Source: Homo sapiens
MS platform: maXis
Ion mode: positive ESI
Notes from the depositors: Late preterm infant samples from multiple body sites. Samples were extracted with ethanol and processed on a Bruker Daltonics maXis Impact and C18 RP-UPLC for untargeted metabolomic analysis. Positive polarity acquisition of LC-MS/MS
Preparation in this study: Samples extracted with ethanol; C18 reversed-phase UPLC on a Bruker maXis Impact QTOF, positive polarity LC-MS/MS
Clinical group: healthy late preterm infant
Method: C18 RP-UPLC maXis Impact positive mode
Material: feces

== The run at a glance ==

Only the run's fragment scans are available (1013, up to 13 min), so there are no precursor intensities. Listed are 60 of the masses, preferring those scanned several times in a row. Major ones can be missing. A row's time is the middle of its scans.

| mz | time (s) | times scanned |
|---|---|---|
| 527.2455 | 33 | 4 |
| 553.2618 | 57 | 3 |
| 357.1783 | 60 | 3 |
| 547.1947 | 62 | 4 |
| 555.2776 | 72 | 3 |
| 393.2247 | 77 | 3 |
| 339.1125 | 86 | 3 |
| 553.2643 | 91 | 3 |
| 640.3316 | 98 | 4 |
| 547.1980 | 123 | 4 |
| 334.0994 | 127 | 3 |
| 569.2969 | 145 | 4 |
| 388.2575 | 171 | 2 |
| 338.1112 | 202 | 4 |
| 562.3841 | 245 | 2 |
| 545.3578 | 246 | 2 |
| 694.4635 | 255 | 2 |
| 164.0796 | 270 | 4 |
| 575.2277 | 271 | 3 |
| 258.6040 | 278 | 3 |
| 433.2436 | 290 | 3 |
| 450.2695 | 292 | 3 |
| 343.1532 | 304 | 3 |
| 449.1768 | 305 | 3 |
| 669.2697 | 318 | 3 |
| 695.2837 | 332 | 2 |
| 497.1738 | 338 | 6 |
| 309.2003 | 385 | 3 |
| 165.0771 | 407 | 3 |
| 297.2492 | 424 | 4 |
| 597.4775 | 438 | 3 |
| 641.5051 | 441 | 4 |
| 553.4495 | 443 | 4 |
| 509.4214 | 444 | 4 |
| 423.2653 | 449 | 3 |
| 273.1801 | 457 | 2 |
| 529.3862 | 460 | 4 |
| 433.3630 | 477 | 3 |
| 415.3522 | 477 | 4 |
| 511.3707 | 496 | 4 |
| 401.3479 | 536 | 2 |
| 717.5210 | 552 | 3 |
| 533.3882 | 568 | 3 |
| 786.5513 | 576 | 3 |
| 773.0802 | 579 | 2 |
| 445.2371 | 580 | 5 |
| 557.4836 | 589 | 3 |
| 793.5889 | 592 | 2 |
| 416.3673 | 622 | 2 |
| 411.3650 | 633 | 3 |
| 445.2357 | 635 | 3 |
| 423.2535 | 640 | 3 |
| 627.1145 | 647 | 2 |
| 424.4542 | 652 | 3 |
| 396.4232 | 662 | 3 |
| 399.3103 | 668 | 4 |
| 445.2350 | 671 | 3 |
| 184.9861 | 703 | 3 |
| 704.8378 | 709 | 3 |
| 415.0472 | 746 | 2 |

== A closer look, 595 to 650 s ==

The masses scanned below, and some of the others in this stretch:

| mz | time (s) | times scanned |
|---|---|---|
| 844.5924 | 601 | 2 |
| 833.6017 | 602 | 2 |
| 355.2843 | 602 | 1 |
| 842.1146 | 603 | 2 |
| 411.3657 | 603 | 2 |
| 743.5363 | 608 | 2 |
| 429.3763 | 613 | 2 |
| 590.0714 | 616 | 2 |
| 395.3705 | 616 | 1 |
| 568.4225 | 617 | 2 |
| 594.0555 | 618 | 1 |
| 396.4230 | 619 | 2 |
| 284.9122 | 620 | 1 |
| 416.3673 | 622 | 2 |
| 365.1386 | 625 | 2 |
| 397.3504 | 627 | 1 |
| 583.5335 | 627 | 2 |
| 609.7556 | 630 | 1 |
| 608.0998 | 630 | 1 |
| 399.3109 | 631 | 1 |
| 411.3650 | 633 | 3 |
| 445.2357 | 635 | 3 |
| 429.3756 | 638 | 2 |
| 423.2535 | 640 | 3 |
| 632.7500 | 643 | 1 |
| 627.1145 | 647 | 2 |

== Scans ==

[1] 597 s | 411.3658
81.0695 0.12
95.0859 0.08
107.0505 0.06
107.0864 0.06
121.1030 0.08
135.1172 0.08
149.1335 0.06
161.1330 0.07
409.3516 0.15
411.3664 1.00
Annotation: Best ion formula, uncertain: C29H47O+. A better scan would help confirm this. Confidence 0.74.
Ranked candidates:
Calysterol, CC(C)C1=C(CC(C)C2CCC3C4CC=C5CC(O)CCC5(C)C4CCC23C)C1C as [M+H]+ (0.17)
CCC(CCC(C)C1CC(O)C2C3C(O)C=C4CC(O)CCC4(C)C3CCC12C)C(C)C as [M+H-2H2O]+ (0.06)
something else (0.77)
Peak formulas, by exact mass:
411.3664 precursor
161.1330 C12H17+
149.1335 C11H17+
135.1172 C10H15+
121.1030 C9H13+
107.0864 C8H11+
107.0505 C7H7O+
95.0859 C7H11+
81.0695 C6H9+

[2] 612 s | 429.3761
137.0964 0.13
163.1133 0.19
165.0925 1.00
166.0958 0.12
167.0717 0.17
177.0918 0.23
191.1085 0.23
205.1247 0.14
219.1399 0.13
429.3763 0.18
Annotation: Best ion formula, uncertain: C29H49O2+. A better scan would help confirm this. Confidence 0.76.
Ranked candidates for C29H48O2 [M+H]+:
C=C(C)CCCC(C)CCCC(C)CCCC1(C)CCc2c(C)c(O)c(C)c(C)c2O1 (0.28)
something else (0.72)
Peak formulas, by exact mass:
429.3763 precursor
219.1399 C14H19O2+
205.1247 C13H17O2+
191.1085 C12H15O2+
177.0918 C11H13O2+
165.0925 C10H13O2+
163.1133 C11H15O+
137.0964 C9H13O+

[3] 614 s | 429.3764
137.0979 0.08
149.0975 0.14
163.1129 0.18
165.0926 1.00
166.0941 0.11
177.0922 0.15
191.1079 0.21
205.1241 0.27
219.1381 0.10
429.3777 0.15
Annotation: Best ion formula, uncertain: C29H49O2+. A better scan would help confirm this. Confidence 0.72.
Ranked candidates for C29H48O2 [M+H]+:
C=C(C)CCCC(C)CCCC(C)CCCC1(C)CCc2c(C)c(O)c(C)c(C)c2O1 (0.24)
something else (0.76)
Peak formulas, by exact mass:
429.3777 precursor
219.1381 C14H19O2+
205.1241 C13H17O2+
191.1079 C12H15O2+
177.0922 C11H13O2+
165.0926 C10H13O2+
163.1129 C11H15O+
149.0975 C10H13O+
137.0979 C9H13O+

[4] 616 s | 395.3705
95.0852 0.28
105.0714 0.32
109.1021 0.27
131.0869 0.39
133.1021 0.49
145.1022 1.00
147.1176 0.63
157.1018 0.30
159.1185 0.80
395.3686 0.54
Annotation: Likely formula C29H50O2 ([M+H-2H2O]+, ion C29H47+). A better scan would help confirm this. Confidence 0.78.
Peak formulas, by exact mass:
395.3686 precursor
159.1185 C12H15+
157.1018 C12H13+
147.1176 C11H15+
145.1022 C11H13+
133.1021 C10H13+
131.0869 C10H11+
109.1021 C8H13+
105.0714 C8H9+
95.0852 C7H11+

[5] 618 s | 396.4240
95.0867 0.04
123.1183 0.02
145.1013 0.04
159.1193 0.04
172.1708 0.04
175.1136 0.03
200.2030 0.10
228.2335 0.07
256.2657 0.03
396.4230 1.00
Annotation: Best ion formula, uncertain: C26H54NO+. Confidence 0.59.
Ranked candidates for C26H53NO [M+H]+:
N-tetradecyldodecanamide, CCCCCCCCCCCCCCNC(=O)CCCCCCCCCCC (0.06)
N-hexadecyldecanamide, CCCCCCCCCCCCCCCCNC(=O)CCCCCCCCC (0.05)
N-dodecyltetradecanamide, CCCCCCCCCCCCCC(=O)NCCCCCCCCCCCC (0.03)
something else (0.86)
Peak formulas, by exact mass:
396.4230 precursor
256.2657 C16H34NO+ loss of C10H20
228.2335 C14H30NO+ loss of C12H24
200.2030 C12H26NO+ loss of C14H28
172.1708 C10H22NO+
123.1183 C9H15+
95.0867 C7H11+

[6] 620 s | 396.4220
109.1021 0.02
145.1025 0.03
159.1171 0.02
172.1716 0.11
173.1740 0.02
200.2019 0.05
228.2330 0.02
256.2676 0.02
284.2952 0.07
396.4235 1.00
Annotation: Best ion formula, uncertain: C26H54NO+. Confidence 0.76.
Peak formulas, by exact mass:
396.4235 precursor
284.2952 C18H38NO+ loss of C8H16
256.2676 C16H34NO+ loss of C10H20
228.2330 C14H30NO+ loss of C12H24
200.2019 C12H26NO+ loss of C14H28
172.1716 C10H22NO+
109.1021 C8H13+

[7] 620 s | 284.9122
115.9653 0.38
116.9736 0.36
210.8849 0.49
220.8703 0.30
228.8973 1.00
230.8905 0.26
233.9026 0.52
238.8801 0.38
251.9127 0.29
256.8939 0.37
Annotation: Reads as inorganic or metal-containing ion. Confidence 0.80.

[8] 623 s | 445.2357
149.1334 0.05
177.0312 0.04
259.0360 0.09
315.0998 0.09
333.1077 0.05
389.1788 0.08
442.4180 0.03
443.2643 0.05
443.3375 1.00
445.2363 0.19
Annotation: Best ion formula, uncertain: C20H39NaO7P+. A better scan would help confirm this. Much of the strong signal is not assigned to this ion.

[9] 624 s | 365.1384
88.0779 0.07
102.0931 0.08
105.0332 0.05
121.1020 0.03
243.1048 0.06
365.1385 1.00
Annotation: Best ion formula, uncertain: C20H22NaO5+. A better scan would help confirm this.

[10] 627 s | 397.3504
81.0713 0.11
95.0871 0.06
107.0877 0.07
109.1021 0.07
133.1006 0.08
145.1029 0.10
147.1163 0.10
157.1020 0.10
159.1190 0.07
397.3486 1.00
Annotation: Best ion formula, uncertain: C28H45O+. Confidence 0.70.
Peak formulas, by exact mass:
397.3486 precursor
159.1190 C12H15+
157.1020 C12H13+
147.1163 C11H15+
145.1029 C11H13+
133.1006 C10H13+
109.1021 C8H13+
107.0877 C8H11+
95.0871 C7H11+
81.0713 C6H9+

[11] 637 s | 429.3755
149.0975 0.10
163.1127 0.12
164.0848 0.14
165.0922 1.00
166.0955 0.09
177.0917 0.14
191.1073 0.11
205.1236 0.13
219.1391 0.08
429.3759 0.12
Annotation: Likely formula C29H48O2 ([M+H]+, ion C29H49O2+). Confidence 0.74.
Peak formulas, by exact mass:
429.3759 precursor
219.1391 C14H19O2+
205.1236 C13H17O2+
191.1073 C12H15O2+
177.0917 C11H13O2+
165.0922 C10H13O2+
163.1127 C11H15O+
149.0975 C10H13O+

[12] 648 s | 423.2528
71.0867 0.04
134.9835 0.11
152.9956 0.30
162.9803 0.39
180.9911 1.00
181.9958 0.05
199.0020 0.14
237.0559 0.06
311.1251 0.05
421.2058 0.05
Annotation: Tentatively dibutyl 2-dibutoxyphosphorylbutanedioate, CCCCOC(=O)CC(C(=O)OCCCC)P(=O)(OCCCC)OCCCC (C20H39O7P, [M+H]+). A better scan would help confirm this. Confidence 0.58.
Ranked candidates for C20H39O7P [M+H]+:
dibutyl 2-dibutoxyphosphorylbutanedioate, CCCCOC(=O)CC(C(=O)OCCCC)P(=O)(OCCCC)OCCCC (0.58)
something else (0.42)
Peak formulas, by exact mass:
311.1251 C12H24O7P+ loss of C8H16
237.0559 C8H14O6P+ loss of C12H26O
180.9911 C4H6O6P+
162.9803 C4H4O5P+
152.9956 C3H6O5P+
134.9835 C3H4O4P+
71.0867 C5H11+

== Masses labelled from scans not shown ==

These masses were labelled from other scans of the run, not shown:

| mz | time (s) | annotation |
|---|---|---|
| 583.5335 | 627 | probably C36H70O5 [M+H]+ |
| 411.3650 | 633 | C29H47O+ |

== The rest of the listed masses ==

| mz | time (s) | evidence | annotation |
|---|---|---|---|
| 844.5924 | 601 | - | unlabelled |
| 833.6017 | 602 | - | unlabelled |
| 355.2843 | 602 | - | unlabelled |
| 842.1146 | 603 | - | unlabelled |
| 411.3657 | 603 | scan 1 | tentatively C29H47O+ |
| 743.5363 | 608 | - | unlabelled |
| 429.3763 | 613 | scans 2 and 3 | tentatively C29H49O2+ |
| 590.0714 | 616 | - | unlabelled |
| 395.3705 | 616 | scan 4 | probably C29H50O2 [M+H-2H2O]+ |
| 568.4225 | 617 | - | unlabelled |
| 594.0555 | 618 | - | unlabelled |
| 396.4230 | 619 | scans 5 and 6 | tentatively C26H54NO+ |
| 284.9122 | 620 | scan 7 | probably an inorganic or metal-containing ion |
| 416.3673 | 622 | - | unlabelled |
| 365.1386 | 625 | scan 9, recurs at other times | tentatively C20H22NaO5+ (perhaps background, or a peak's tail) |
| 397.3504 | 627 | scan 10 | tentatively C28H45O+ |
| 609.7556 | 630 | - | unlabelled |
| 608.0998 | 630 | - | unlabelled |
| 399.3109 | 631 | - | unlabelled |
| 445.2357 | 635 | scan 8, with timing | probably [M+Na]+ of the molecule that gives 423.2535 (tentatively dibutyl 2-dibutoxyphosphorylbutanedioate), usually a lab contaminant |
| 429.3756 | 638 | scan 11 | probably C29H48O2 [M+H]+ |
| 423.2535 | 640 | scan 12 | tentatively dibutyl 2-dibutoxyphosphorylbutanedioate, C20H39O7P [M+H]+, usually a lab contaminant |
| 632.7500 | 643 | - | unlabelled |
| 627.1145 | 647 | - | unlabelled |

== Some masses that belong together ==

- At 640 s, 2 masses probably come from one molecule, tentatively dibutyl 2-dibutoxyphosphorylbutanedioate (C20H39O7P), usually a lab contaminant: 423.2535 [M+H]+ and 445.2357 [M+Na]+.